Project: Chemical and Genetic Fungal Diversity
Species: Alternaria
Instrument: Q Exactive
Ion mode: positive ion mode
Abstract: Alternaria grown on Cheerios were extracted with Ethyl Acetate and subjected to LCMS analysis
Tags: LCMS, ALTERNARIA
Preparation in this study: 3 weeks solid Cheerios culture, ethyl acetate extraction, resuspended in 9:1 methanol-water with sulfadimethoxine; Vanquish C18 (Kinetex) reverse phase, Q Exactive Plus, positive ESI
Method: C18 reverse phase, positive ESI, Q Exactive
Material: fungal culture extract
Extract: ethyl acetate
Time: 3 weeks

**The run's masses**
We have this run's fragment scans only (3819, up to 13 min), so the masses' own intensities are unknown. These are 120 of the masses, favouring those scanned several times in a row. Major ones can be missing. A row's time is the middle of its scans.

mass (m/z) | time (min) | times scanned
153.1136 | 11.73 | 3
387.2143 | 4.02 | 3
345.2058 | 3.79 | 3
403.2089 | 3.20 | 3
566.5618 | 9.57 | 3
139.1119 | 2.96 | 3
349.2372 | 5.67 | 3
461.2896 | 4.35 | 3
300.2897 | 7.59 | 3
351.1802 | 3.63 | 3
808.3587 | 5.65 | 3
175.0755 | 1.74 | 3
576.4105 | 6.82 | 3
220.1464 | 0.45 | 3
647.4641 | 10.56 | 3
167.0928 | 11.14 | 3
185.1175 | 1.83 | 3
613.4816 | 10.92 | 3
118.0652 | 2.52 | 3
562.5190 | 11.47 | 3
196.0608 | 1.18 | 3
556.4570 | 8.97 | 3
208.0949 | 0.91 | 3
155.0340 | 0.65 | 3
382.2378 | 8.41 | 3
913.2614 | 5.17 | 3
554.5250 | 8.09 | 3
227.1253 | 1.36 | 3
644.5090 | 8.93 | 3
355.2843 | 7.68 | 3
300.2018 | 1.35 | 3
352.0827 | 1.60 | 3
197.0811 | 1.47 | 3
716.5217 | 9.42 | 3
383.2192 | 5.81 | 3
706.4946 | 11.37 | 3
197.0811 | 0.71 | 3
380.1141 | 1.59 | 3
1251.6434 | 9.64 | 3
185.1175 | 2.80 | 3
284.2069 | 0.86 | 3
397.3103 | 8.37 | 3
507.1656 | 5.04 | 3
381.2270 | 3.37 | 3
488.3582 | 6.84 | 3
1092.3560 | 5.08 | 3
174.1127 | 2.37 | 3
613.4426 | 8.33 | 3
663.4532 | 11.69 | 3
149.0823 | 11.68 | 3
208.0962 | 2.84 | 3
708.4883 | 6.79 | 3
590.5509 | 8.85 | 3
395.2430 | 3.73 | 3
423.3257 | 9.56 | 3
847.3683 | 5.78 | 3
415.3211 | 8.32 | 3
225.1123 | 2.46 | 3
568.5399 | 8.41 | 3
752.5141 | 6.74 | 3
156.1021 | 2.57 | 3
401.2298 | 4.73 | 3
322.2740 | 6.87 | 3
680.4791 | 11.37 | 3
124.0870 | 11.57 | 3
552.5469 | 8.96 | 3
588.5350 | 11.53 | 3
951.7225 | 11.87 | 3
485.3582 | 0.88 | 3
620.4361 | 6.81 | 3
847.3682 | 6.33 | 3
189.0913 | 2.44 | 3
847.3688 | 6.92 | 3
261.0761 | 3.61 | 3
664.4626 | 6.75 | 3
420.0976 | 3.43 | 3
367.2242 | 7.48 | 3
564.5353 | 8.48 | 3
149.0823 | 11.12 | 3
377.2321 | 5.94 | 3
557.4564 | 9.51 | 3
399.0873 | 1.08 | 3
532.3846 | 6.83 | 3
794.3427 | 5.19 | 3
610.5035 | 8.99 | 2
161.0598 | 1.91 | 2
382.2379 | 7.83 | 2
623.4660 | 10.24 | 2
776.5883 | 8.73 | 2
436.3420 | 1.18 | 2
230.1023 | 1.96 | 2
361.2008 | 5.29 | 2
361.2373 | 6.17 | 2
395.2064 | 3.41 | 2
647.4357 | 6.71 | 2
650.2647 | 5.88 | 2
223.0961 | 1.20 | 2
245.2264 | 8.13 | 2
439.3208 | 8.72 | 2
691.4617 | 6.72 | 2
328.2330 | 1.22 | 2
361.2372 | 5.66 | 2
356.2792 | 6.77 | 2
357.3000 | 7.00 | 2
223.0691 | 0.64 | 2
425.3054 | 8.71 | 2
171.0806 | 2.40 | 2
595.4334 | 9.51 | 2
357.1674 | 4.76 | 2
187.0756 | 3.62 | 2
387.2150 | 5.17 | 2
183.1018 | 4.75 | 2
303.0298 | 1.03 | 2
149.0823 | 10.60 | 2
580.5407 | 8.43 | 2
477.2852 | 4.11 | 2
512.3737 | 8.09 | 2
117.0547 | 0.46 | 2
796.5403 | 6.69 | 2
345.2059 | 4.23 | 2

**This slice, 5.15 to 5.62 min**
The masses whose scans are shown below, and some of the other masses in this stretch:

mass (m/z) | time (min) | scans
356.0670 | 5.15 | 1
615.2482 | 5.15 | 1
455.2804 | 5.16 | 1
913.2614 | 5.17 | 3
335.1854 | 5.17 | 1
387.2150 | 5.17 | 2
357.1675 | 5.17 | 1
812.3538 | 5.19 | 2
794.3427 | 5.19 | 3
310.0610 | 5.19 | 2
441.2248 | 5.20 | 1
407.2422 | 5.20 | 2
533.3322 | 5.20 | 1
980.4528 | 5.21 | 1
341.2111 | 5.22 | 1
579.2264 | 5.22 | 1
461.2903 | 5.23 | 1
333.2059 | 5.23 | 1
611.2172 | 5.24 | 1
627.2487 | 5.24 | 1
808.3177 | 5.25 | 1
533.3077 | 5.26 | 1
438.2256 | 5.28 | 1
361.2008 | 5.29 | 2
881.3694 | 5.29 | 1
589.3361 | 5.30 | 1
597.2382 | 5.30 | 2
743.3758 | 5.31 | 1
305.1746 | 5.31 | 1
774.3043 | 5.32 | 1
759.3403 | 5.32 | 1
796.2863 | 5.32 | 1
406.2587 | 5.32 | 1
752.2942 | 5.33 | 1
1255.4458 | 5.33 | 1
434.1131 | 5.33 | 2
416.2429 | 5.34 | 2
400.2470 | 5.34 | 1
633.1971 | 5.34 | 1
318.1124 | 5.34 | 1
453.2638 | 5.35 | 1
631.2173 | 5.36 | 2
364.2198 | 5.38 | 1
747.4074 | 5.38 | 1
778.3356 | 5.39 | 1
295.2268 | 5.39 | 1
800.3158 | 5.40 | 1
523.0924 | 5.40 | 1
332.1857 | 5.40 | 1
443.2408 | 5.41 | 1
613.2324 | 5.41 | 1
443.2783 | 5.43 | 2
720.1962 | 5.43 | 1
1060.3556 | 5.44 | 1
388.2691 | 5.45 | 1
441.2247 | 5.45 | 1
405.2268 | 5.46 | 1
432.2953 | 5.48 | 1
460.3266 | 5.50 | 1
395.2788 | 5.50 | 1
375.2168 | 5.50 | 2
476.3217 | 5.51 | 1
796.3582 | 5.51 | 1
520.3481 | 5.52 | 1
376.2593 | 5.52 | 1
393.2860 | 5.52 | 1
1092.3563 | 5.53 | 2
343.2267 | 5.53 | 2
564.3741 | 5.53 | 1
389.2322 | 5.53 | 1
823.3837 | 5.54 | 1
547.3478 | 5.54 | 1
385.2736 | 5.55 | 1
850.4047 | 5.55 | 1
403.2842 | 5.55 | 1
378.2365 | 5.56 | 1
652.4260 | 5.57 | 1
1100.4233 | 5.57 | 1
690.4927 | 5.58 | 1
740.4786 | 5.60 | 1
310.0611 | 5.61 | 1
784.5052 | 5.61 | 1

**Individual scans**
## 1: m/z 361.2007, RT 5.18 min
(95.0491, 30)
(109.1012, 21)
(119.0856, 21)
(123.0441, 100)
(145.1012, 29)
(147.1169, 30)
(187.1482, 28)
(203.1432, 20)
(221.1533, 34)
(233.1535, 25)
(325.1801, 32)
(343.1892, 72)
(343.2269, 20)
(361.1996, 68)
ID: Likely formula C21H28O5 ([M+H]+, ion C21H29O5+). Confidence 0.86.
Peaks: 95.0491 = C6H7O+; 109.1012 = C8H13+; 119.0856 = C9H11+; 123.0441 = C7H7O2+; 145.1012 = C11H13+; 147.1169 = C11H15+; 187.1482 = C14H19+ (C7H10O5 lost); 203.1432 = C14H19O+ (C7H10O4 lost); 221.1533 = C14H21O2+ (C7H8O3 lost); 233.1535 = C15H21O2+ (C6H8O3 lost); 325.1801 = C21H25O3+ (2 H2O lost); 361.1996 = C21H29O5+ precursor

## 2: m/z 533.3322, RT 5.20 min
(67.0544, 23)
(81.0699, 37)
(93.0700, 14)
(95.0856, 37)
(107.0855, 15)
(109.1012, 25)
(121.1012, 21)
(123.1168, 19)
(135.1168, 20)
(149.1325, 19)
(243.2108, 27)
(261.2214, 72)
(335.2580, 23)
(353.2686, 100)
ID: Likely formula C27H48O10 ([M+H]+, ion C27H49O10+). Confidence 0.96.
Peaks: 67.0544 = C5H7+; 81.0699 = C6H9+; 93.0700 = C7H9+; 95.0856 = C7H11+; 107.0855 = C8H11+; 109.1012 = C8H13+; 123.1168 = C9H15+; 135.1168 = C10H15+; 149.1325 = C11H17+; 243.2108 = C18H27+; 261.2214 = C18H29O+; 335.2580 = C21H35O3+ (C6H14O7 lost); 353.2686 = C21H37O4+ (C6H12O6 lost)

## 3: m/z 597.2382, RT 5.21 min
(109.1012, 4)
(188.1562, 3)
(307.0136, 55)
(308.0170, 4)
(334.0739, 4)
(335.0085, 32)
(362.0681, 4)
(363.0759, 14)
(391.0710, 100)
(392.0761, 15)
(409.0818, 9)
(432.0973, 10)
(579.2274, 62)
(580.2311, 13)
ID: Mass differences fit H2O to 579.2274. Formula candidates: C30H37N4O7S+, score 0.19.

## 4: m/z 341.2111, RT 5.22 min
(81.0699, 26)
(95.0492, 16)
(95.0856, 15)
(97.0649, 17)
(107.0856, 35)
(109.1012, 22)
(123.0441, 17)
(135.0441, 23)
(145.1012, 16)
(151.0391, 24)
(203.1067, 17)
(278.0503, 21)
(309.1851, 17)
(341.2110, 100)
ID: Ion formula C22H29O3+; adduct and structure open. Confidence 1.00.
Peaks: 81.0699 = C6H9+; 95.0492 = C6H7O+; 95.0856 = C7H11+; 97.0649 = C6H9O+; 107.0856 = C8H11+; 109.1012 = C8H13+; 123.0441 = C7H7O2+; 135.0441 = C8H7O2+; 145.1012 = C11H13+ (C11H16O3 lost); 151.0391 = C8H7O3+ (C14H22 lost); 203.1067 = C13H15O2+ (C9H14O lost); 309.1851 = C21H25O2+ (CH4O lost); 341.2110 = C22H29O3+ precursor

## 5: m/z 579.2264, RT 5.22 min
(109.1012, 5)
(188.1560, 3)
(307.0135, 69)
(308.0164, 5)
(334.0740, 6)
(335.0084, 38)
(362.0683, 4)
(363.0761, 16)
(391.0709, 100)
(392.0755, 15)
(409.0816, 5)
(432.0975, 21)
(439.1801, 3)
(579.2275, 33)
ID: The ion is best explained as C28H29F2N8O4+.
Peaks: 109.1012 = C8H13+; 362.0683 = C18H9FN5O3+; 409.0816 = C17H10FN8O4+ (C11H19F lost); 432.0975 = C21H13FN6O4+•; 579.2275 = C28H29F2N8O4+ precursor

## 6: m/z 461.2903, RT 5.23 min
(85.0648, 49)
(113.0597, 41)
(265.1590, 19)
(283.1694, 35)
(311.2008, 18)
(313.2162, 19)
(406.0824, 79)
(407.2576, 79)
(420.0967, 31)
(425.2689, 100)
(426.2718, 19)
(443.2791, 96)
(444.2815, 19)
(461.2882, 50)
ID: Likely formula C27H40O6 ([M+H]+, ion C27H41O6+). Confidence 0.75.
Peaks: 85.0648 = C5H9O+; 113.0597 = C6H9O2+; 283.1694 = C19H23O2+ (C8H18O4 lost); 311.2008 = C21H27O2+ (C6H14O4 lost); 313.2162 = C21H29O2+ (C6H12O4 lost); 407.2576 = C27H35O3+ (3 H2O lost); 425.2689 = C27H37O4+ (2 H2O lost); 443.2791 = C27H39O5+ (H2O lost); 461.2882 = C27H41O6+ precursor

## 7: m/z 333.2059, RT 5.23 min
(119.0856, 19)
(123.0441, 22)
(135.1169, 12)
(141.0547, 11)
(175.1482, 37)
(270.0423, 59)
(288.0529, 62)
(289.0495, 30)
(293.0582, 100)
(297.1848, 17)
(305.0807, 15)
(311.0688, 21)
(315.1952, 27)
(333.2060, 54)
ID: Likely formula C20H28O4 ([M+H]+, ion C20H29O4+).

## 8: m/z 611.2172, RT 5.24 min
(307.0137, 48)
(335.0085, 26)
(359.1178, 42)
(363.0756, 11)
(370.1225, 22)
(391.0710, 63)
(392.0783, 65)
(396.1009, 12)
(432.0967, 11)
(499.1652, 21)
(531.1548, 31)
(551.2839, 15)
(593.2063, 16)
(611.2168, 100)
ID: Mass differences fit H2O to 593.2063. Formula candidates: C38H31N2O6+, score 0.32; C30H35N4O8S+, score 0.10.

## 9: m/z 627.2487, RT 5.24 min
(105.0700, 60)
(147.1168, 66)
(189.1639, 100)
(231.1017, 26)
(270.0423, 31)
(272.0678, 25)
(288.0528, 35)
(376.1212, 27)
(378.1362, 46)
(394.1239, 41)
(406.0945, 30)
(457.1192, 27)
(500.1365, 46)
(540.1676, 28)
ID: By mass alone: 147.1168 C11H15+, 105.0700 C8H9+. Formula candidates: C39H35N2O6+, score 0.27.

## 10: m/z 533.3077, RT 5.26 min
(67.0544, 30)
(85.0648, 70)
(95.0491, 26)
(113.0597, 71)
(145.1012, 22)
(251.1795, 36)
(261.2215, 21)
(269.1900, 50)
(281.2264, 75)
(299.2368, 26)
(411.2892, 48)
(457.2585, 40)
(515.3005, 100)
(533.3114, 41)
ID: By mass alone: 145.1012 C11H13+, 113.0597 C6H9O2+, 95.0491 C6H7O+, 85.0648 C5H9O+, 67.0544 C5H7+.

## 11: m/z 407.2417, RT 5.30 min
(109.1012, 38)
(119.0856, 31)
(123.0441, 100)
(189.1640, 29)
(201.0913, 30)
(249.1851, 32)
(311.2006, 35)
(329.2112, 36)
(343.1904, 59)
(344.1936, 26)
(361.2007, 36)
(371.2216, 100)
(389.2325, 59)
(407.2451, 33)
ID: Likely formula C23H34O6 ([M+H]+, ion C23H35O6+). Confidence 0.99.
Peaks: 109.1012 = C8H13+; 119.0856 = C9H11+; 123.0441 = C7H7O2+; 189.1640 = C14H21+; 201.0913 = C13H13O2+; 249.1851 = C16H25O2+ (C7H10O4 lost); 311.2006 = C21H27O2+; 329.2112 = C21H29O3+ (C2H6O3 lost); 343.1904 = C21H27O4+; 361.2007 = C21H29O5+ (C2H6O lost); 371.2216 = C23H31O4+ (2 H2O lost); 389.2325 = C23H33O5+ (H2O lost); 407.2451 = C23H35O6+ precursor

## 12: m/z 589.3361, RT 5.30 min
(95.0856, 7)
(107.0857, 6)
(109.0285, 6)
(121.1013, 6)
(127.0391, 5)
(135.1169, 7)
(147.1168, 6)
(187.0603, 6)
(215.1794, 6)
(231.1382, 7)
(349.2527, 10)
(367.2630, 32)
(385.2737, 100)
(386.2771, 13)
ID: Likely formula C33H48O9 ([M+H]+, ion C33H49O9+). Confidence 0.91.
Peaks: 95.0856 = C7H11+; 107.0857 = C8H11+; 109.0285 = C6H5O2+; 127.0391 = C6H7O3+; 135.1169 = C10H15+; 147.1168 = C11H15+; 187.0603 = C8H11O5+; 215.1794 = C16H23+; 231.1382 = C15H19O2+; 349.2527 = C25H33O+; 367.2630 = C25H35O2+; 385.2737 = C25H37O3+

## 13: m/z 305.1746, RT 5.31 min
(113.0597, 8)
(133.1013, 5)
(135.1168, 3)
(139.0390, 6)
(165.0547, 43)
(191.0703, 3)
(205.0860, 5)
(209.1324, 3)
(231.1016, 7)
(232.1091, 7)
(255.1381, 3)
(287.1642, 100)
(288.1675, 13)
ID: Ion formula C18H25O4+; adduct and structure open. Confidence 1.00.
Peaks: 113.0597 = C6H9O2+ (C12H16O2 lost); 133.1013 = C10H13+ (C8H12O4 lost); 139.0390 = C7H7O3+ (C11H18O lost); 165.0547 = C9H9O3+ (C9H16O lost); 205.0860 = C12H13O3+ (C6H12O lost); 231.1016 = C14H15O3+ (C4H10O lost); 287.1642 = C18H23O3+ (H2O lost)

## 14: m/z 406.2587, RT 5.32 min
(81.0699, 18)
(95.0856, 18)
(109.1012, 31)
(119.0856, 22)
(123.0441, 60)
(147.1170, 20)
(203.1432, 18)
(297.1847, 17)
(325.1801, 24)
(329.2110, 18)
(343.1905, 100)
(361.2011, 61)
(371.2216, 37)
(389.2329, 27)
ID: Ion formula C23H36NO5+; adduct and structure open. Confidence 0.99.
Peaks: 81.0699 = C6H9+; 95.0856 = C7H11+; 109.1012 = C8H13+; 119.0856 = C9H11+; 123.0441 = C7H7O2+; 147.1170 = C11H15+; 203.1432 = C14H19O+; 297.1847 = C20H25O2+; 325.1801 = C21H25O3+; 329.2110 = C21H29O3+ (C2H7NO2 lost); 343.1905 = C21H27O4+; 361.2011 = C21H29O5+ (C2H7N lost); 371.2216 = C23H31O4+ (H2O + NH3 lost); 389.2329 = C23H33O5+ (NH3 lost)

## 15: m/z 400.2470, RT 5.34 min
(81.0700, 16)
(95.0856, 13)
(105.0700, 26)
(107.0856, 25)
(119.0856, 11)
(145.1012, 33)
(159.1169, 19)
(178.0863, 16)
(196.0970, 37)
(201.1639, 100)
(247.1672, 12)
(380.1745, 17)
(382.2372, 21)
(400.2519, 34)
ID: Formula C24H33NO4, ion [M+H]+. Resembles Altersetin (CC1(C(O)=C2C(=O)C(C(C)O)N=C2O)C(C=CC=CC)C=CC2CC(C)CCC21) but not peak for peak; possibly an isomer. The spectrum does not separate it from CC=CC=CC1C=CC2CC(C)CCC2C1(C)C(=O)c1c(O)[nH]c(C(C)O)c1O.
Peaks: 81.0700 = C6H9+; 95.0856 = C7H11+; 105.0700 = C8H9+; 107.0856 = C8H11+; 119.0856 = C9H11+; 145.1012 = C11H13+; 159.1169 = C12H15+; 178.0863 = C10H12NO2+; 196.0970 = C10H14NO3+; 201.1639 = C15H21+ (C9H13NO4 lost); 382.2372 = C24H32NO3+ (H2O lost); 400.2519 = C24H34NO4+ precursor

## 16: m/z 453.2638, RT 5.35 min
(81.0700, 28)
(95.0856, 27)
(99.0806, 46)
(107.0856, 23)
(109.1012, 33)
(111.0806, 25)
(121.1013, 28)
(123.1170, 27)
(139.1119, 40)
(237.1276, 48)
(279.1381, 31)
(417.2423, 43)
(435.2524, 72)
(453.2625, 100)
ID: Ion formula C28H37O5+; adduct and structure open. Confidence 0.95.
Peaks: 81.0700 = C6H9+; 95.0856 = C7H11+; 99.0806 = C6H11O+; 107.0856 = C8H11+; 109.1012 = C8H13+; 111.0806 = C7H11O+; 123.1170 = C9H15+; 139.1119 = C9H15O+; 237.1276 = C17H17O+; 279.1381 = C19H19O2+ (C9H18O3 lost); 417.2423 = C28H33O3+ (2 H2O lost); 435.2524 = C28H35O4+ (H2O lost); 453.2625 = C28H37O5+ precursor

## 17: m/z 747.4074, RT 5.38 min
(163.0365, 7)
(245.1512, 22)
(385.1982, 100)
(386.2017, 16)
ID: Ion formula C42H60NaO10+; adduct and structure open. Confidence 0.97.
Peaks: 163.0365 = C7H8NaO3+; 245.1512 = C14H22NaO2+; 385.1982 = C21H30NaO5+

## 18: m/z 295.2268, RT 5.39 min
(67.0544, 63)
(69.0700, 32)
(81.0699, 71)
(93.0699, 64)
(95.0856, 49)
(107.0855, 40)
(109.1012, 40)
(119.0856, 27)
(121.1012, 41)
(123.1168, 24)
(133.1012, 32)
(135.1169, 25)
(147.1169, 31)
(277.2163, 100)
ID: Ion formula C18H31O3+; adduct and structure open. Confidence 1.00.
Peaks: 67.0544 = C5H7+; 69.0700 = C5H9+; 81.0699 = C6H9+; 93.0699 = C7H9+; 95.0856 = C7H11+; 107.0855 = C8H11+ (C10H20O3 lost); 109.1012 = C8H13+ (C10H18O3 lost); 119.0856 = C9H11+ (C9H20O3 lost); 123.1168 = C9H15+ (C9H16O3 lost); 133.1012 = C10H13+ (C8H18O3 lost); 135.1169 = C10H15+ (C8H16O3 lost); 147.1169 = C11H15+ (C7H16O3 lost); 277.2163 = C18H29O2+ (H2O lost)

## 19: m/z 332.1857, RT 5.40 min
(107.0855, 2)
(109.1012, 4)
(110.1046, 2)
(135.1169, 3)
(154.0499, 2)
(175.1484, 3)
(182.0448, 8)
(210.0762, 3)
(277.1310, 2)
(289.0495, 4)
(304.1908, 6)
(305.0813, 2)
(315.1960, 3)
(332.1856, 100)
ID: Ion formula C19H26NO4+; adduct and structure open. Confidence 1.00.
Peaks: 107.0855 = C8H11+; 109.1012 = C8H13+; 135.1169 = C10H15+ (C9H11NO4 lost); 154.0499 = C7H8NO3+ (C12H18O lost); 175.1484 = C13H19+ (C6H7NO4 lost); 182.0448 = C8H8NO4+ (C11H18 lost); 210.0762 = C10H12NO4+ (C9H14 lost); 277.1310 = C15H19NO4+•; 304.1908 = C18H26NO3+ (CO lost); 332.1856 = C19H26NO4+ precursor

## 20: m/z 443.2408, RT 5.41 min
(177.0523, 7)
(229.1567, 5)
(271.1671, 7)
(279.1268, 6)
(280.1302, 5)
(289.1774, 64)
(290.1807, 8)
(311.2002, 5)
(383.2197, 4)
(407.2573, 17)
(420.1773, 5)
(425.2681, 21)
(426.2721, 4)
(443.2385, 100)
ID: Likely formula C24H36O6 ([M+Na]+, ion C24H36NaO6+). Confidence 0.95.
Peaks: 177.0523 = C8H10NaO3+; 229.1567 = C14H22NaO+; 271.1671 = C16H24NaO2+ (C8H12O4 lost); 289.1774 = C16H26NaO3+ (C8H10O3 lost); 311.2002 = C21H27O2+; 383.2197 = C22H32NaO4+ (C2H4O2 lost); 443.2385 = C24H36NaO6+ precursor

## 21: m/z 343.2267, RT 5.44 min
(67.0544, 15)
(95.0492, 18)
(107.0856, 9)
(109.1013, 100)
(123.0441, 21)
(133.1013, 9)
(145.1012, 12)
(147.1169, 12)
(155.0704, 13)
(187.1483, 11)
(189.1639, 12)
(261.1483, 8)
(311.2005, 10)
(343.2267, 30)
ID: Ion formula C22H31O3+; adduct and structure open. Confidence 1.00.
Peaks: 67.0544 = C5H7+; 95.0492 = C6H7O+; 107.0856 = C8H11+; 109.1013 = C8H13+; 123.0441 = C7H7O2+; 133.1013 = C10H13+; 145.1012 = C11H13+ (C11H18O3 lost); 147.1169 = C11H15+ (C11H16O3 lost); 155.0704 = C8H11O3+ (C14H20 lost); 187.1483 = C14H19+ (C8H12O3 lost); 189.1639 = C14H21+ (C8H10O3 lost); 261.1483 = C16H21O3+ (C6H10 lost); 311.2005 = C21H27O2+ (CH4O lost); 343.2267 = C22H31O3+ precursor

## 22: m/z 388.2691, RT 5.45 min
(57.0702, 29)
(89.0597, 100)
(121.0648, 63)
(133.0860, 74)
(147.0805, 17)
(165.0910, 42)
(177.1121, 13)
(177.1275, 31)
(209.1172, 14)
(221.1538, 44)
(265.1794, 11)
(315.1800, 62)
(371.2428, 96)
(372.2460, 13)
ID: Likely formula C20H34O6 ([M+NH4]+, ion C20H38NO6+). Confidence 0.98.
Possible structures for C20H34O6 [M+NH4]+ (probability): CC(C)(C)c1ccc(OCCOCCOCCOCCOCCO)cc1 (in silico) (0.16); other (0.84)
Peaks: 57.0702 = C4H9+; 89.0597 = C4H9O2+; 121.0648 = C8H9O+; 133.0860 = C6H13O3+; 147.0805 = C10H11O+; 165.0910 = C10H13O2+; 177.1121 = C8H17O4+; 177.1275 = C12H17O+; 209.1172 = C12H17O3+; 315.1800 = C16H27O6+ (C4H11N lost); 371.2428 = C20H35O6+ (NH3 lost)

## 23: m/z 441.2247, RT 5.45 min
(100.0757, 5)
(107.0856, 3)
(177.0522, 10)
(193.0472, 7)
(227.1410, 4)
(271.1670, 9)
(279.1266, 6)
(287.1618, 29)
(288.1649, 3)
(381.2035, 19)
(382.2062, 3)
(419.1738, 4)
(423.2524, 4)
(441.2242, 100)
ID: Likely formula C24H34O6 ([M+Na]+, ion C24H34NaO6+). Confidence 0.97.
Peaks: 107.0856 = C8H11+; 177.0522 = C8H10NaO3+; 193.0472 = C8H10NaO4+; 227.1410 = C14H20NaO+; 271.1670 = C16H24NaO2+ (C8H10O4 lost); 287.1618 = C16H24NaO3+ (C8H10O3 lost); 381.2035 = C22H30NaO4+ (C2H4O2 lost); 441.2242 = C24H34NaO6+ precursor

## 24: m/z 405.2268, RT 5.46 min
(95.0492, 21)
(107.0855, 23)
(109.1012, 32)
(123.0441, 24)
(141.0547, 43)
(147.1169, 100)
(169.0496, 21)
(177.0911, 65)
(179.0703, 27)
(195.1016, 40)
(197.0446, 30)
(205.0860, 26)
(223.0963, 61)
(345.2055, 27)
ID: Ion formula C23H33O6+; adduct and structure open. Confidence 1.00.
Peaks: 95.0492 = C6H7O+; 107.0855 = C8H11+; 109.1012 = C8H13+; 123.0441 = C7H7O2+; 141.0547 = C7H9O3+; 147.1169 = C11H15+; 169.0496 = C8H9O4+; 177.0911 = C11H13O2+; 179.0703 = C10H11O3+; 195.1016 = C11H15O3+; 197.0446 = C9H9O5+; 205.0860 = C12H13O3+; 223.0963 = C12H15O4+ (C11H18O2 lost); 345.2055 = C21H29O4+ (C2H4O2 lost)

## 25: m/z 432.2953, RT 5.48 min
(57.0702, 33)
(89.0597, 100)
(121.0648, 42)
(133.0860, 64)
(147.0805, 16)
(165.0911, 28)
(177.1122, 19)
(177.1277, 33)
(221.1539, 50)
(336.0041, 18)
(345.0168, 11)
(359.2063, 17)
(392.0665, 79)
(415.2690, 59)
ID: Likely formula C22H38O7 ([M+NH4]+, ion C22H42NO7+). Confidence 0.96.
Possible structures for C22H38O7 [M+NH4]+ (probability): CC(C)(C)c1ccc(OCCOCCOCCOCCOCCOCCO)cc1 (in silico) (0.13); other (0.87)
Peaks: 57.0702 = C4H9+; 89.0597 = C4H9O2+; 121.0648 = C8H9O+; 133.0860 = C6H13O3+; 147.0805 = C10H11O+; 165.0911 = C10H13O2+; 177.1122 = C8H17O4+; 177.1277 = C12H17O+; 221.1539 = C14H21O2+; 359.2063 = C18H31O7+ (C4H11N lost); 415.2690 = C22H39O7+ (NH3 lost)

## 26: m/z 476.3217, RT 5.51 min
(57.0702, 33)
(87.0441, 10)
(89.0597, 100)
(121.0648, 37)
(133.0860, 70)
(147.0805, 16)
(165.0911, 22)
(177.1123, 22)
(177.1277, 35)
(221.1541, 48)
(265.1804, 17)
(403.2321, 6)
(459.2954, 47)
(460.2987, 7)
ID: Likely formula C24H42O8 ([M+NH4]+, ion C24H46NO8+). Confidence 0.98.
Possible structures for C24H42O8 [M+NH4]+ (probability): CC(C)(C)c1ccc(OCCOCCOCCOCCOCCOCCOCCO)cc1 (in silico) (0.12); CCC(C)c1ccc(OCCOCCOCCOCCOCCOCCOCCO)cc1 (in silico) (0.03); other (0.85)
Peaks: 57.0702 = C4H9+; 87.0441 = C4H7O2+; 89.0597 = C4H9O2+; 121.0648 = C8H9O+; 133.0860 = C6H13O3+; 147.0805 = C10H11O+; 165.0911 = C10H13O2+; 177.1123 = C8H17O4+; 177.1277 = C12H17O+; 221.1541 = C14H21O2+; 403.2321 = C20H35O8+ (C4H11N lost); 459.2954 = C24H43O8+ (NH3 lost)

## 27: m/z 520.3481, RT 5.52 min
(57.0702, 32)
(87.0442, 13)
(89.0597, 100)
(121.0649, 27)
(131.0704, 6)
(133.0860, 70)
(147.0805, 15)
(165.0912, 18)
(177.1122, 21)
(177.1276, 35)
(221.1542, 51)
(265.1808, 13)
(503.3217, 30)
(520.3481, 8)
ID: Likely formula C26H46O9 ([M+NH4]+, ion C26H50NO9+). Confidence 0.98.
Peaks: 57.0702 = C4H9+; 87.0442 = C4H7O2+; 89.0597 = C4H9O2+; 121.0649 = C8H9O+; 131.0704 = C6H11O3+; 133.0860 = C6H13O3+; 147.0805 = C10H11O+; 165.0912 = C10H13O2+; 177.1122 = C8H17O4+; 177.1276 = C12H17O+; 221.1542 = C14H21O2+; 265.1808 = C16H25O3+; 503.3217 = C26H47O9+ (NH3 lost); 520.3481 = C26H50NO9+ precursor

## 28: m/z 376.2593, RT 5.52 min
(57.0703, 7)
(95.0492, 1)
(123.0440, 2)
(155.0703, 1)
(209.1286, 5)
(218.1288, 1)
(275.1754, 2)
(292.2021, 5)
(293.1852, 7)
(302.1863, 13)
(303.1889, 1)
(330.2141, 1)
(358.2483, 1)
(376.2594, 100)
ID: Ion formula C21H34N3O3+; adduct and structure open. Confidence 0.93.
Peaks: 57.0703 = C4H9+; 95.0492 = C6H7O+; 123.0440 = C7H7O2+; 155.0703 = C8H11O3+; 209.1286 = C11H17N2O2+ (C10H17NO lost); 218.1288 = C12H16N3O+ (C9H18O2 lost); 275.1754 = C16H23N2O2+ (C5H11NO lost); 292.2021 = C16H26N3O2+ (C5H8O lost); 293.1852 = C16H25N2O3+ (C5H9N lost); 302.1863 = C17H24N3O2+ (C4H10O lost); 358.2483 = C21H32N3O2+ (H2O lost); 376.2594 = C21H34N3O3+ precursor

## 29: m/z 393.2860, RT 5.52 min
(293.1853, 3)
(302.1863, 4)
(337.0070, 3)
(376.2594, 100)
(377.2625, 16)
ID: Tentatively CC(C)(C)C(=O)Nc1cc(NC(=O)C(C)(C)C)cc(NC(=O)C(C)(C)C)c1 (C21H33N3O3, [M+NH4]+). Confidence 0.66.
Possible structures for C21H33N3O3 [M+NH4]+ (probability): CC(C)(C)C(=O)Nc1cc(NC(=O)C(C)(C)C)cc(NC(=O)C(C)(C)C)c1 (0.66); N-[3,5-bis(2-methylbutanoylamino)phenyl]-2-methylbutanamide, CCC(C)C(=O)Nc1cc(NC(=O)C(C)CC)cc(NC(=O)C(C)CC)c1 (0.05); other (0.29)
Peaks: 376.2594 = C21H34N3O3+ (NH3 lost)

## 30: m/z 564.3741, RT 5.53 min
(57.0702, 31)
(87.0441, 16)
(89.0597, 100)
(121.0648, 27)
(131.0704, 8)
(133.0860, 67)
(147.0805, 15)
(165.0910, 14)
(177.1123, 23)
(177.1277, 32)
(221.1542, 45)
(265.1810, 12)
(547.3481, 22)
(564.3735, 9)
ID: Likely formula C28H50O10 ([M+NH4]+, ion C28H54NO10+). Confidence 0.98.
Possible structures for C28H50O10 [M+NH4]+ (probability): CC(C)(C)c1ccc(OCCOCCOCCOCCOCCOCCOCCOCCOCCO)cc1 (in silico) (0.14); other (0.86)
Peaks: 57.0702 = C4H9+; 87.0441 = C4H7O2+; 89.0597 = C4H9O2+; 121.0648 = C8H9O+; 131.0704 = C6H11O3+; 133.0860 = C6H13O3+; 147.0805 = C10H11O+; 165.0910 = C10H13O2+; 177.1123 = C8H17O4+; 177.1277 = C12H17O+; 221.1542 = C14H21O2+; 547.3481 = C28H51O10+ (NH3 lost); 564.3735 = C28H54NO10+ precursor

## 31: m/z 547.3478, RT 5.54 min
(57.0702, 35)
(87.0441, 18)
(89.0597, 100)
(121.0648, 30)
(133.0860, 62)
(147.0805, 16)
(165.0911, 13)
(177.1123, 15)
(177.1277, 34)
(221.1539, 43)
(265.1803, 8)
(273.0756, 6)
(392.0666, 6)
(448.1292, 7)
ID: Appears at about the same time as scan 30, and the two masses fit one molecule, C28H50O10, as [M+NH4]+ there and [M+H]+ here. The ion is then C28H51O10+.
Peaks: 57.0702 = C4H9+; 87.0441 = C4H7O2+; 89.0597 = C4H9O2+; 121.0648 = C8H9O+; 133.0860 = C6H13O3+; 147.0805 = C10H11O+; 165.0911 = C10H13O2+; 177.1123 = C8H17O4+; 177.1277 = C12H17O+; 221.1539 = C14H21O2+; 265.1803 = C16H25O3+; 273.0756 = C15H13O5+

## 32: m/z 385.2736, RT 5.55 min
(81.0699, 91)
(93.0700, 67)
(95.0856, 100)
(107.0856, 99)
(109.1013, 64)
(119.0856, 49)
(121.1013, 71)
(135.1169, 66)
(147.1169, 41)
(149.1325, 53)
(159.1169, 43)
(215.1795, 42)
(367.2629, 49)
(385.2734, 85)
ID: Ion formula C25H37O3+; adduct and structure open. Confidence 1.00. Class: Prenol lipids.
Peaks: 81.0699 = C6H9+; 93.0700 = C7H9+; 95.0856 = C7H11+; 107.0856 = C8H11+; 109.1013 = C8H13+; 119.0856 = C9H11+; 135.1169 = C10H15+; 147.1169 = C11H15+; 149.1325 = C11H17+; 159.1169 = C12H15+; 215.1795 = C16H23+ (C9H14O3 lost); 367.2629 = C25H35O2+ (H2O lost); 385.2734 = C25H37O3+ precursor

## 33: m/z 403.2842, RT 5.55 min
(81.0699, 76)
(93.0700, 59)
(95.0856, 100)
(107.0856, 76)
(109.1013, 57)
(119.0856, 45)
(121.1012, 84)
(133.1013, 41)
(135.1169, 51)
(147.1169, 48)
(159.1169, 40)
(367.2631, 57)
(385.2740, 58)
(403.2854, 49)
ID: Tentatively terpestacin, CC1=CCC2(C)C(=O)C(O)=C(C(C)CO)C2CC=C(C)C(O)CCC(C)=CCC1 (C25H38O4, [M+H]+). Confidence 0.51.
Possible structures for C25H38O4 [M+H]+ (probability): terpestacin, CC1=CCC2(C)C(=O)C(O)=C(C(C)CO)C2CC=C(C)C(O)CCC(C)=CCC1 (0.51); other (0.49)
Peaks: 81.0699 = C6H9+; 93.0700 = C7H9+; 95.0856 = C7H11+; 107.0856 = C8H11+; 109.1013 = C8H13+; 119.0856 = C9H11+; 133.1013 = C10H13+; 135.1169 = C10H15+; 147.1169 = C11H15+; 159.1169 = C12H15+; 367.2631 = C25H35O2+ (2 H2O lost); 385.2740 = C25H37O3+ (H2O lost); 403.2854 = C25H39O4+ precursor

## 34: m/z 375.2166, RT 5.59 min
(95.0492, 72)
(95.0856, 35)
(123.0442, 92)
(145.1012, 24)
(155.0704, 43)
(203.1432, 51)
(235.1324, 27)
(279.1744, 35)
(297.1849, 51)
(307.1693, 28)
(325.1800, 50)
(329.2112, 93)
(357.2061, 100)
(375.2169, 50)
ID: Ion formula C22H31O5+; adduct and structure open. Confidence 1.00. Class: Prenol lipids.
Peaks: 95.0492 = C6H7O+; 95.0856 = C7H11+; 123.0442 = C7H7O2+; 145.1012 = C11H13+; 155.0704 = C8H11O3+; 203.1432 = C14H19O+ (C8H12O4 lost); 235.1324 = C14H19O3+ (C8H12O2 lost); 279.1744 = C20H23O+; 297.1849 = C20H25O2+ (C2H6O3 lost); 307.1693 = C21H23O2+; 325.1800 = C21H25O3+; 329.2112 = C21H29O3+ (CH2O2 lost); 357.2061 = C22H29O4+ (H2O lost); 375.2169 = C22H31O5+ precursor

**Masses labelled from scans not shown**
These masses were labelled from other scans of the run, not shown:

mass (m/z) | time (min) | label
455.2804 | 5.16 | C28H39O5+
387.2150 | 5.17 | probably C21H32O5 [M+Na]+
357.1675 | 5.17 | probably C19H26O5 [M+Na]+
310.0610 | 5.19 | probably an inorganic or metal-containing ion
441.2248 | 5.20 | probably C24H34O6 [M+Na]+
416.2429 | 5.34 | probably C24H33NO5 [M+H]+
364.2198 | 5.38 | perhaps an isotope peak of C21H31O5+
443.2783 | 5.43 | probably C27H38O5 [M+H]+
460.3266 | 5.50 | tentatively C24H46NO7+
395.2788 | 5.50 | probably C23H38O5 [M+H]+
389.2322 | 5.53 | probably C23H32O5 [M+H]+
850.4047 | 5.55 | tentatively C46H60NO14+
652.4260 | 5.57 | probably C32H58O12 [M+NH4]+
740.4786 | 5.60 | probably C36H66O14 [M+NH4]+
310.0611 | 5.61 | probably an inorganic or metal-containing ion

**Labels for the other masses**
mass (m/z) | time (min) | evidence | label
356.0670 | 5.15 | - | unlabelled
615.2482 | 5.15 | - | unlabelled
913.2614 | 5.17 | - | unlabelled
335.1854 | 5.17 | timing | probably [M+H]+ of the molecule that gives 357.1675 (C19H26O5)
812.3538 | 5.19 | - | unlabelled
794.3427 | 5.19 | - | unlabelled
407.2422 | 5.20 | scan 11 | probably C23H34O6 [M+H]+
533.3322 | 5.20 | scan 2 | probably C27H48O10 [M+H]+
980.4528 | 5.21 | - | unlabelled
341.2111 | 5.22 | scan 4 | C22H29O3+
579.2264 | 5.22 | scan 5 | C28H29F2N8O4+
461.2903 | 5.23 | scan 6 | probably C27H40O6 [M+H]+
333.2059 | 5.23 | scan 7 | probably C20H28O4 [M+H]+
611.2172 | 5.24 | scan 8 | unlabelled
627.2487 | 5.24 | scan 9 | unlabelled
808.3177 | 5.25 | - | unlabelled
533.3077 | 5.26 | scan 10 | unlabelled
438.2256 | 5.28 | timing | probably [M+Na]+ of the molecule that gives 416.2429 (C24H33NO5)
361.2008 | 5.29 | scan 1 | probably C21H28O5 [M+H]+
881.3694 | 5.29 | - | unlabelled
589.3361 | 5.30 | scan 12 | probably C33H48O9 [M+H]+
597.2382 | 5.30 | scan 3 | unlabelled
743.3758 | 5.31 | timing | probably [2M+Na]+ of the molecule that gives 361.2008 (C21H28O5)
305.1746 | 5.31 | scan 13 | C18H25O4+
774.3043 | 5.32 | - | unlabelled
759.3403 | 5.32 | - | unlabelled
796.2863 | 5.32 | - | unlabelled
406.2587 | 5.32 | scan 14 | C23H36NO5+
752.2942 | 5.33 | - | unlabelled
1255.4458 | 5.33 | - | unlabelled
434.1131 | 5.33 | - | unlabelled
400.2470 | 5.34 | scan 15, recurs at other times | tentatively Altersetin or an isomer, C24H33NO4 [M+H]+ (perhaps background, or a peak's tail)
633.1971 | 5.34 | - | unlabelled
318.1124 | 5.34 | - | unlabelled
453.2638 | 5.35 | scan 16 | C28H37O5+
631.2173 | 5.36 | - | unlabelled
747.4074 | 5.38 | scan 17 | C42H60NaO10+
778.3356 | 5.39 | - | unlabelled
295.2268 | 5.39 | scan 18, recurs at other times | C18H31O3+ (perhaps background, or a peak's tail)
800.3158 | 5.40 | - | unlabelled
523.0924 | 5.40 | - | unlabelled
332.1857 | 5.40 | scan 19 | C19H26NO4+
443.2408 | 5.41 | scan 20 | probably C24H36O6 [M+Na]+
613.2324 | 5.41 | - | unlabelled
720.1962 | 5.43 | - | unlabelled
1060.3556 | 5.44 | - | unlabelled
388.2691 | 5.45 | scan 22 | probably C20H34O6 [M+NH4]+
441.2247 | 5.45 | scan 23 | probably C24H34O6 [M+Na]+
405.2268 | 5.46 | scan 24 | C23H33O6+
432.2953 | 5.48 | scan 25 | probably C22H38O7 [M+NH4]+
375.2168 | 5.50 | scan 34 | C22H31O5+
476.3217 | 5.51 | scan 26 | probably C24H42O8 [M+NH4]+
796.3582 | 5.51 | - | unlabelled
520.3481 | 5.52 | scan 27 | probably C26H46O9 [M+NH4]+
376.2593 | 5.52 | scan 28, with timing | probably [M+H]+ of the molecule that gives 393.2860 (C21H33N3O3), usually a lab contaminant
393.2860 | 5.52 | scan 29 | tentatively CC(C)(C)C(=O)Nc1cc(NC(=O)C(C)(C)C)cc(NC(=O)C(C)(C)C)c1, C21H33N3O3 [M+NH4]+, usually a lab contaminant
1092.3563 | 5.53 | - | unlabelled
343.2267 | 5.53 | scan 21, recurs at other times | C22H31O3+ (perhaps background, or a peak's tail)
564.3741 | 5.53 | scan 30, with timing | probably [M+NH4]+ of the molecule that gives 547.3478 (C28H50O10)
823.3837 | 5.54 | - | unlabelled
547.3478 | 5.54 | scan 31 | probably C28H50O10 [M+H]+
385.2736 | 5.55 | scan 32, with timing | probably [M+H-H2O]+ of the molecule that gives 403.2842 (tentatively terpestacin)
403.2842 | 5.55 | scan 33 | tentatively terpestacin, C25H38O4 [M+H]+
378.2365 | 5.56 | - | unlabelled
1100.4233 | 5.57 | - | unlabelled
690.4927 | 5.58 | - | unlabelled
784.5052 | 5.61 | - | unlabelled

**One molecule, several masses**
- At 5.17 min, 2 masses probably come from one molecule, C19H26O5: 357.1675 [M+Na]+ and 335.1854 [M+H]+.
- At 5.29 min, 2 masses probably come from one molecule, C21H28O5: 361.2008 [M+H]+ and 743.3758 [2M+Na]+.
- At 5.34 min, 2 masses probably come from one molecule, C24H33NO5: 416.2429 [M+H]+ and 438.2256 [M+Na]+.
- At 5.52 min, 2 masses probably come from one molecule, tentatively CC(C)(C)C(=O)Nc1cc(NC(=O)C(C)(C)C)cc(NC(=O)C(C)(C)C)c1 (C21H33N3O3), usually a lab contaminant: 393.2860 [M+NH4]+ and 376.2593 [M+H]+.
- At 5.54 min, 2 masses probably come from one molecule, C28H50O10: 547.3478 [M+H]+ and 564.3741 [M+NH4]+.
- At 5.55 min, 2 masses probably come from one molecule, tentatively terpestacin (C25H38O4): 403.2842 [M+H]+ and 385.2736 [M+H-H2O]+.